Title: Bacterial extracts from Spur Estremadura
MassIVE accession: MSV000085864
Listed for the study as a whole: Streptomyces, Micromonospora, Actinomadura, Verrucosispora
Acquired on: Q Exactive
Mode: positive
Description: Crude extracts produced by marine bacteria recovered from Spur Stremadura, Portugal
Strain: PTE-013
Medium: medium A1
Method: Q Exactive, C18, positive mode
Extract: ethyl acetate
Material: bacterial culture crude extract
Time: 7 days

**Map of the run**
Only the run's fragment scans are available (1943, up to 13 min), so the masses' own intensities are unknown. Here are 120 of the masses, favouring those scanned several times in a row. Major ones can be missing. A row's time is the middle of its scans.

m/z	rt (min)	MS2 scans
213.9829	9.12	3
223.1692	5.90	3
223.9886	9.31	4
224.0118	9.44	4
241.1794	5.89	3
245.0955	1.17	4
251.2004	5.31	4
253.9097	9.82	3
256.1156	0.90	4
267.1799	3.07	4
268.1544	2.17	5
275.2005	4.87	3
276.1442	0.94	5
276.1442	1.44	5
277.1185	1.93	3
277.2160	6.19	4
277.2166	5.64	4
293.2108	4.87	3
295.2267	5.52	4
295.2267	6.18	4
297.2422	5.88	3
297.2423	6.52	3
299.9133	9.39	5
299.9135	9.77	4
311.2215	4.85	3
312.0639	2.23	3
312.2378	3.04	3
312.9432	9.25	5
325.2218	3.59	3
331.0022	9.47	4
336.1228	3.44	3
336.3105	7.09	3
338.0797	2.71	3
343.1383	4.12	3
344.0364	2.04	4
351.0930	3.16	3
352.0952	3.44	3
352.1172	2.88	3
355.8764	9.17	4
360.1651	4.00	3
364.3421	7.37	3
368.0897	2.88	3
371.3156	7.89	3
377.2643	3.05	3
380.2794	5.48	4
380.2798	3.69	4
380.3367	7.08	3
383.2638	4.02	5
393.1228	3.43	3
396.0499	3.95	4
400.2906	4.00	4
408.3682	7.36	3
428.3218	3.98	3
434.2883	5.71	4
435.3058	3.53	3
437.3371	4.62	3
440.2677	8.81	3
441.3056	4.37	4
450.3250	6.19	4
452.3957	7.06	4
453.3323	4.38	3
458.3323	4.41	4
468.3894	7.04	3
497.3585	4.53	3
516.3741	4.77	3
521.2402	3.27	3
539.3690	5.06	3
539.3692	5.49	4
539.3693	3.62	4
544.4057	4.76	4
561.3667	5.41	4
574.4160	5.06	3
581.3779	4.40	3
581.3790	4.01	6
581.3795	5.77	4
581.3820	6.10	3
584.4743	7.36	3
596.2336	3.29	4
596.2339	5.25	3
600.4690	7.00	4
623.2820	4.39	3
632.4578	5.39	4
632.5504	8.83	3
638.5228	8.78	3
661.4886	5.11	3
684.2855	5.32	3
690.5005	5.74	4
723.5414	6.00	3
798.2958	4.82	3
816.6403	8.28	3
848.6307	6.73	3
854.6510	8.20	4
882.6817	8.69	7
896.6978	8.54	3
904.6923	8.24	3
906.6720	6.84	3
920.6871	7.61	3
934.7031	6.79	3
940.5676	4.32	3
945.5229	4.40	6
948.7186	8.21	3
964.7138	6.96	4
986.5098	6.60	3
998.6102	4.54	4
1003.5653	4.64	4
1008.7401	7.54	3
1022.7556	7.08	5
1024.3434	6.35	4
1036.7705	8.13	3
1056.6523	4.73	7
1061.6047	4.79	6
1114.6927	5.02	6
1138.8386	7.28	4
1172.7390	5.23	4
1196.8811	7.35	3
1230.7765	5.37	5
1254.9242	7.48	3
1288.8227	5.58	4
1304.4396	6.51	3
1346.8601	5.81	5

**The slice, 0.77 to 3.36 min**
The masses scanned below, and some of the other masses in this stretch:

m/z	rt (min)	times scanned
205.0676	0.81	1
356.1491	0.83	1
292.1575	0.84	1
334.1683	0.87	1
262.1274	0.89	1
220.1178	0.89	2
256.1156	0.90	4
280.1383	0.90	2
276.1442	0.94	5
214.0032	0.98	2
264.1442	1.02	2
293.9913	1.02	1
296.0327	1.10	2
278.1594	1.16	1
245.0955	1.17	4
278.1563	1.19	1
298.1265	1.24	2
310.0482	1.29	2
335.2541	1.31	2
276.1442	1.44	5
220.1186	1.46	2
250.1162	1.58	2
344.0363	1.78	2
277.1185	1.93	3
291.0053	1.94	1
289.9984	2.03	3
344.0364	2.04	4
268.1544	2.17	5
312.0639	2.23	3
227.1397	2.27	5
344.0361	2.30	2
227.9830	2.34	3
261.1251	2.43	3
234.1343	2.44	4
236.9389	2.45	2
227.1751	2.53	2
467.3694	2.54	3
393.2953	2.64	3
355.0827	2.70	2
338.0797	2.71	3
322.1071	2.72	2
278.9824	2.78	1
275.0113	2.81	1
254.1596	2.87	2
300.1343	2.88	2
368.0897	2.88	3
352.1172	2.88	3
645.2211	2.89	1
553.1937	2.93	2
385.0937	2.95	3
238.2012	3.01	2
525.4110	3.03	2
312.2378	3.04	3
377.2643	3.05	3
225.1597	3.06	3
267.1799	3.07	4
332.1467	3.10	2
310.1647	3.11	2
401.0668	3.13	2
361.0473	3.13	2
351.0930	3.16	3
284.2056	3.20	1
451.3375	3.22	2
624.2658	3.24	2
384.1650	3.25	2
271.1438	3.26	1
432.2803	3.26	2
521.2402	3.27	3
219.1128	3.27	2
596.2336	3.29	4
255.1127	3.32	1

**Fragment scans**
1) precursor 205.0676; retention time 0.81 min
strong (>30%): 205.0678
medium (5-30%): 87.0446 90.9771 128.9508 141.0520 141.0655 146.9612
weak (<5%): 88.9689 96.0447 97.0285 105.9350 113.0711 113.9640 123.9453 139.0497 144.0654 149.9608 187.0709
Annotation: Precursor loses CH2O2 + H2O to 141.0520. Small ions: 141.0655 C6H9N2O2+, 139.0497 C6H7N2O2+. No confident formula. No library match.

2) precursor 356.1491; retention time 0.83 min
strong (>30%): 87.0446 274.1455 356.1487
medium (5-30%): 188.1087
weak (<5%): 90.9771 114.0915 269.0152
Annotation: Small ions: 114.0915 C6H12NO+, 87.0446 C4H7O2+. No confident formula. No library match.

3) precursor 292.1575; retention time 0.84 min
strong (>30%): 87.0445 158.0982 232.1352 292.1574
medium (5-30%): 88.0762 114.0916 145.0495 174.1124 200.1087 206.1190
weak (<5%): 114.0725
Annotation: Small ions: 174.1124 C8H16NO3+, 145.0495 C6H9O4+, 114.0916 C6H12NO+, 88.0762 C4H10NO+, 87.0445 C4H7O2+. No confident formula. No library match.

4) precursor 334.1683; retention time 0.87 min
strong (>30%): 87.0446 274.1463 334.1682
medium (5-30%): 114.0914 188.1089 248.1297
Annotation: Precursor loses C2H4O2 to 274.1463. Small ions: 114.0914 C6H12NO+, 87.0446 C4H7O2+. Tentative formulas, best first: C15H28NO5S+ 0.22. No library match.

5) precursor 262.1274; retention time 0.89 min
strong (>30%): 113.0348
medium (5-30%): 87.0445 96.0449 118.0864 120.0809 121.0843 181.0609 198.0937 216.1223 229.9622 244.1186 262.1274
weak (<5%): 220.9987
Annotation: Precursor loses CH2O2 to 216.1223. Small ions: 120.0809 C8H10N+, 118.0864 C5H12NO2+, 113.0348 C4H5N2O2+, 96.0449 C5H6NO+, 87.0445 C4H7O2+. No confident formula. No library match.

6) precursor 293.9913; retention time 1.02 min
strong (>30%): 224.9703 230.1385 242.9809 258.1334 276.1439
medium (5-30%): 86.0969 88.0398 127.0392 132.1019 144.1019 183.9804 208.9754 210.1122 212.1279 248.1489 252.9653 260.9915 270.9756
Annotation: Small ions: 127.0392 C6H7O3+, 88.0398 C3H6NO2+, 86.0969 C5H12N+. No confident formula. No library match.

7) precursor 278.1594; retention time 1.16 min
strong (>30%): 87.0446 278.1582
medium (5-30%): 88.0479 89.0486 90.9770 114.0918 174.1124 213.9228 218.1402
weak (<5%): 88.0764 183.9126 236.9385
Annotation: Ion formula probably C12H24NO6+. Confidence 0.61.
Annotated peaks: 278.1582: C12H24NO6+ precursor | 174.1124: C8H16NO3+ | 114.0918: C6H12NO+ | 88.0764: C4H10NO+ | 87.0446: C4H7O2+

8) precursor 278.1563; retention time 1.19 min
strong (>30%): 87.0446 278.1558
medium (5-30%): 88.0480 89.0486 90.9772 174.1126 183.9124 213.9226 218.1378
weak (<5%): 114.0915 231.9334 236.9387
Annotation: No confident formula. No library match.

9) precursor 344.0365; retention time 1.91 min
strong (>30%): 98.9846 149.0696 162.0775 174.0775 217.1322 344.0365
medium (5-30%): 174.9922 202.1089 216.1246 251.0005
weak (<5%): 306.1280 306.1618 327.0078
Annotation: No confident formula. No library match.

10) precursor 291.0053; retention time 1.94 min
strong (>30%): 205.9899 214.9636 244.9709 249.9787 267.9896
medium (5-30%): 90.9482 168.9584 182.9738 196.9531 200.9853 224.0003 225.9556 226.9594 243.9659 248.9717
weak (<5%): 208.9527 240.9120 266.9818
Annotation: Likely inorganic or metal-containing ion. Confidence 0.80.

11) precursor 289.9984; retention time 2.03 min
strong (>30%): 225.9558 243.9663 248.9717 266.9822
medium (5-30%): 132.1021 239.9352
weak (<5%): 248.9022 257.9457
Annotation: Likely inorganic or metal-containing ion. Confidence 0.80.

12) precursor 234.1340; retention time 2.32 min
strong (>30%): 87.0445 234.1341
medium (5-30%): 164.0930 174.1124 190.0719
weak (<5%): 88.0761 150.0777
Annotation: Tentatively 2-[2-acetyloxyethyl(2-hydroxyethyl)amino]ethyl acetate, CC(=O)OCCN(CCO)CCOC(C)=O (C10H19NO5, [M+H]+). Confidence 0.62. Likely class: Carboxylic acids and derivatives.
Structure candidates for C10H19NO5 [M+H]+, most likely first: 2-[2-acetyloxyethyl(2-hydroxyethyl)amino]ethyl acetate, CC(=O)OCCN(CCO)CCOC(C)=O: 0.62 | something else: 0.38
Annotated peaks: 234.1341: C10H20NO5+ precursor | 190.0719: C7H12NO5+ loss of C3H8 | 174.1124: C8H16NO3+ loss of C2H4O2 | 88.0761: C4H10NO+ | 87.0445: C4H7O2+

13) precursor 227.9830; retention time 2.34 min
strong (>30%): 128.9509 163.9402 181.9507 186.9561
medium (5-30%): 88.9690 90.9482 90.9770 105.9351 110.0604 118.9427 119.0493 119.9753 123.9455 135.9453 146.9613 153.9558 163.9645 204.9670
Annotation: Likely inorganic or metal-containing ion. Confidence 0.80.

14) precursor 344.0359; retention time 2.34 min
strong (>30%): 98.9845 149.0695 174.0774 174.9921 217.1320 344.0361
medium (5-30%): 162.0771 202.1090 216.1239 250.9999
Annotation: No confident formula. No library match.

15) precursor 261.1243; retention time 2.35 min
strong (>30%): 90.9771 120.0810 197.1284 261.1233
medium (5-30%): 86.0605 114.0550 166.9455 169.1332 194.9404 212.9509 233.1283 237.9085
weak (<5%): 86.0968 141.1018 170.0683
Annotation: C14H17N2O3+; most likely C14H16N2O3 as [M+H]+. No structure assigned.

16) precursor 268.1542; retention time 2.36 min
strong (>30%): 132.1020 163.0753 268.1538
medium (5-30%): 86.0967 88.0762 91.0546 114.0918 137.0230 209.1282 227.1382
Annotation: Tentatively 2-[bis(2-hydroxyethyl)amino]ethyl 2-phenylacetate, O=C(Cc1ccccc1)OCCN(CCO)CCO (C14H21NO4, [M+H]+). Confidence 0.69. Likely class: Benzene and substituted derivatives.
Structure candidates for C14H21NO4 [M+H]+, most likely first: 2-[bis(2-hydroxyethyl)amino]ethyl 2-phenylacetate, O=C(Cc1ccccc1)OCCN(CCO)CCO: 0.69 | something else: 0.31
Annotated peaks: 268.1538: C14H22NO4+ precursor | 163.0753: C10H11O2+ | 137.0230: C7H5O3+ | 132.1020: C6H14NO2+ | 114.0918: C6H12NO+ | 91.0546: C7H7+ | 88.0762: C4H10NO+ | 86.0967: C5H12N+

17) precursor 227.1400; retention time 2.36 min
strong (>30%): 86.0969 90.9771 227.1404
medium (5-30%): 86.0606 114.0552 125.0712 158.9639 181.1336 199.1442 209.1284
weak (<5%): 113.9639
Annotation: C11H19N2O3+; most likely C11H18N2O3 as [M+H]+. No structure assigned.

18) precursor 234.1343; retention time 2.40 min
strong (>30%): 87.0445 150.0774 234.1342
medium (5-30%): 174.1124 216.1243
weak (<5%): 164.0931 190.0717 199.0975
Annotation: C11H16N5O+; most likely C11H15N5O as [M+H]+. No structure assigned. A better scan would help confirm this. Confidence 0.88.
Structure candidates for C11H15N5O [M+H]+, most likely first: 2-methyl-4-[(9-methylpurin-6-yl)amino]but-2-en-1-ol, CC(=CCNc1ncnc2c1ncn2C)CO: 0.26 | 2-methyl-4-[(7-methylpurin-6-yl)amino]but-2-en-1-ol, CC(=CCNc1ncnc2ncn(C)c12)CO: 0.03 | CC(=CCNc1ncn(C)c2ncnc1-2)CO (in silico): 0.03 | something else: 0.68
Annotated peaks: 234.1342: C11H16N5O+ precursor | 216.1243: C11H14N5+ loss of H2O | 199.0975: C11H11N4+ loss of H2O + NH3 | 190.0717: C8H8N5O+ loss of C3H8 | 164.0931: C7H10N5+ loss of C4H6O | 150.0774: C6H8N5+ loss of C5H8O

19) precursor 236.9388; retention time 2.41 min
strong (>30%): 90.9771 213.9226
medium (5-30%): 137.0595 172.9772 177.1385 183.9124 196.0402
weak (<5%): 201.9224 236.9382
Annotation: Likely inorganic or metal-containing ion. Confidence 0.80.

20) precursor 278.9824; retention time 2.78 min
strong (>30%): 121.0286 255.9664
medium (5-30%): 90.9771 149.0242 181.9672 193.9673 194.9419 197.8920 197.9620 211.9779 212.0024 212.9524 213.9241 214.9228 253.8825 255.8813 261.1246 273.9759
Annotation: Likely inorganic or metal-containing ion. Confidence 0.80.

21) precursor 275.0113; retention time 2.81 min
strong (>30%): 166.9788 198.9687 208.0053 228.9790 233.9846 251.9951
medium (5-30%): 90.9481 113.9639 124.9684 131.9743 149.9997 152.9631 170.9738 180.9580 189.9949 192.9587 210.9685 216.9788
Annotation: Likely inorganic or metal-containing ion. Confidence 0.80.

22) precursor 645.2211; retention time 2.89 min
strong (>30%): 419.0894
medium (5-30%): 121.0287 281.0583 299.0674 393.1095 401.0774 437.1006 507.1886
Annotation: Tentative formulas, best first: C36H34N2NaO8+ 0.13. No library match.

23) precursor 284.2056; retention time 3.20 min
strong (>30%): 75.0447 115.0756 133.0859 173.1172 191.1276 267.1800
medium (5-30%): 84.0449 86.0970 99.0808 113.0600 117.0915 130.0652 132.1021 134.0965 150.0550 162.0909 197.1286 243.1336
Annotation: Composition C12H30NO6+; not identified further. Confidence 0.96.
Annotated peaks: 267.1800: C12H27O6+ loss of NH3 | 191.1276: C9H19O4+ | 173.1172: C9H17O3+ | 133.0859: C6H13O3+ | 117.0915: C6H13O2+ | 115.0756: C6H11O2+ | 113.0600: C6H9O2+ | 99.0808: C6H11O+ | 75.0447: C3H7O2+

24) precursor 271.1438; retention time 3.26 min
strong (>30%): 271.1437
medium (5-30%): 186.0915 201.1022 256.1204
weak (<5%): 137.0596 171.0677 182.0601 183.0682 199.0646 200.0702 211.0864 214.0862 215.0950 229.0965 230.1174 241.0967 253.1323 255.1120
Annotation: C16H19N2O2+; most likely C16H18N2O2 as [M+H]+. No structure assigned. Confidence 0.84.
Annotated peaks: 271.1437: C16H19N2O2+ precursor | 256.1204: C15H16N2O2+• | 255.1120: C15H15N2O2+ loss of CH4 | 241.0967: C14H13N2O2+ loss of C2H6 | 230.1174: C14H16NO2+ loss of C2H3N | 229.0965: C13H13N2O2+ loss of C3H6 | 215.0950: C13H13NO2+• | 214.0862: C13H12NO2+ loss of C3H7N | 211.0864: C13H11N2O+ loss of C3H8O | 201.1022: C12H13N2O+ loss of C4H6O | 200.0702: C12H10NO2+ loss of C4H9N | 186.0915: C12H12NO+ loss of C4H7NO | 182.0601: C12H8NO+ loss of C4H11NO | 137.0596: C8H9O2+

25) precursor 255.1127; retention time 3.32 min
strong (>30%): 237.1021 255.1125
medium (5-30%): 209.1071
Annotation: C15H15N2O2+; most likely C15H14N2O2 as [M+H]+. No structure assigned. Confidence 0.93.
Annotated peaks: 255.1125: C15H15N2O2+ precursor | 237.1021: C15H13N2O+ loss of H2O | 209.1071: C14H13N2+ loss of CH2O2

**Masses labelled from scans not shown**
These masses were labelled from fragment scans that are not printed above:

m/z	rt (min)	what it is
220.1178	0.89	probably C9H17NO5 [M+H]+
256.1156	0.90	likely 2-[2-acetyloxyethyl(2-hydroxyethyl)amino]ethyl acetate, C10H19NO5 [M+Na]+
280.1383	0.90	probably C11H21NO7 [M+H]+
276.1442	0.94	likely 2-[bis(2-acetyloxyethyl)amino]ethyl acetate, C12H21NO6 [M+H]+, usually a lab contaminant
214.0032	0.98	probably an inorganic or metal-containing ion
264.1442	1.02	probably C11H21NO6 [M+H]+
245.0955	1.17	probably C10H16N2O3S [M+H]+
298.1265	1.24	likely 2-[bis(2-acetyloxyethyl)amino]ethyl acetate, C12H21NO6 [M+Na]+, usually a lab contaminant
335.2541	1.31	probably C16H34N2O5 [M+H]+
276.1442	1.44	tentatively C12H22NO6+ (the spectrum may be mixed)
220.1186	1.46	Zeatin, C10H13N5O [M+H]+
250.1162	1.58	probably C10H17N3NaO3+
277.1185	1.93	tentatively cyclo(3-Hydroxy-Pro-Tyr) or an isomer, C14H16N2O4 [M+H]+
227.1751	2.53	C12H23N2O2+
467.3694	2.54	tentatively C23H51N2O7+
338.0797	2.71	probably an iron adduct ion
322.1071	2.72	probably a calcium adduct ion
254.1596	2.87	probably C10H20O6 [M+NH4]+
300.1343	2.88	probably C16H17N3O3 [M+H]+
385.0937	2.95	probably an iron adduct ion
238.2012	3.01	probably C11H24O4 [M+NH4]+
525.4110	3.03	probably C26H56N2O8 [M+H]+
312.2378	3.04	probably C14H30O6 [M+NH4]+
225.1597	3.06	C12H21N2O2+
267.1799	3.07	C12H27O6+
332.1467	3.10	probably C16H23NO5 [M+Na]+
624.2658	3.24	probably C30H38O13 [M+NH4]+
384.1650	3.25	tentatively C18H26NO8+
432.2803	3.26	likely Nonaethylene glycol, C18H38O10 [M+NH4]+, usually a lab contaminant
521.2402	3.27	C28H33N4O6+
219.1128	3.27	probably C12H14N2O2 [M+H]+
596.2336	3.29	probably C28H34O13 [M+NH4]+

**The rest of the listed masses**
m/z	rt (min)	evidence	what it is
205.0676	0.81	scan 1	not assigned
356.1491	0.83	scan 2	not assigned
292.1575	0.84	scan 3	not assigned
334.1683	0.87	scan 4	not assigned
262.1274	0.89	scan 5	not assigned
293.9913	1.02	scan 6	not assigned
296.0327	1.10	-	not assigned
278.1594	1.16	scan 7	tentatively C12H24NO6+
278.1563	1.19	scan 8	not assigned
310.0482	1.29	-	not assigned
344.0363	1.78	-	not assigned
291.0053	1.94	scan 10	probably an inorganic or metal-containing ion
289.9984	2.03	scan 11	probably an inorganic or metal-containing ion
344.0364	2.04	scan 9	not assigned
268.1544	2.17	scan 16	tentatively 2-[bis(2-hydroxyethyl)amino]ethyl 2-phenylacetate, C14H21NO4 [M+H]+
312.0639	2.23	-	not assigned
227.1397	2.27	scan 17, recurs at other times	probably C11H18N2O3 [M+H]+ (perhaps background, or a peak's tail)
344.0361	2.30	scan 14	not assigned
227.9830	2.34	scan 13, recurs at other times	probably an inorganic or metal-containing ion (perhaps background, or a peak's tail)
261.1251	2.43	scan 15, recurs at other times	probably C14H16N2O3 [M+H]+ (perhaps background, or a peak's tail)
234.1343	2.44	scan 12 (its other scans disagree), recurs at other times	tentatively 2-[2-acetyloxyethyl(2-hydroxyethyl)amino]ethyl acetate, C10H19NO5 [M+H]+ (perhaps background, or a peak's tail)
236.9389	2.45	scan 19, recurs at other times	probably an inorganic or metal-containing ion (perhaps background, or a peak's tail)
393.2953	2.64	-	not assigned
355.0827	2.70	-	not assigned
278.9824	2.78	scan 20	probably an inorganic or metal-containing ion
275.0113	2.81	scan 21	probably an inorganic or metal-containing ion
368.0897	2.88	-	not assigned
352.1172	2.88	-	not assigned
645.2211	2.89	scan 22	not assigned
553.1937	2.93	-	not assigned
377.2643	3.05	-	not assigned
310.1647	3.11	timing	probably [M+H]+ of the molecule that gives 332.1467 (C16H23NO5)
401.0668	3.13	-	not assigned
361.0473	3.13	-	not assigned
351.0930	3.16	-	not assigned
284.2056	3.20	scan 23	C12H30NO6+
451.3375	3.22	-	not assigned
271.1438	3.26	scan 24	probably C16H18N2O2 [M+H]+
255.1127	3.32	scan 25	probably C15H14N2O2 [M+H]+

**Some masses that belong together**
- At 3.10 min, 2 masses probably come from one molecule, C16H23NO5: 332.1467 [M+Na]+ and 310.1647 [M+H]+.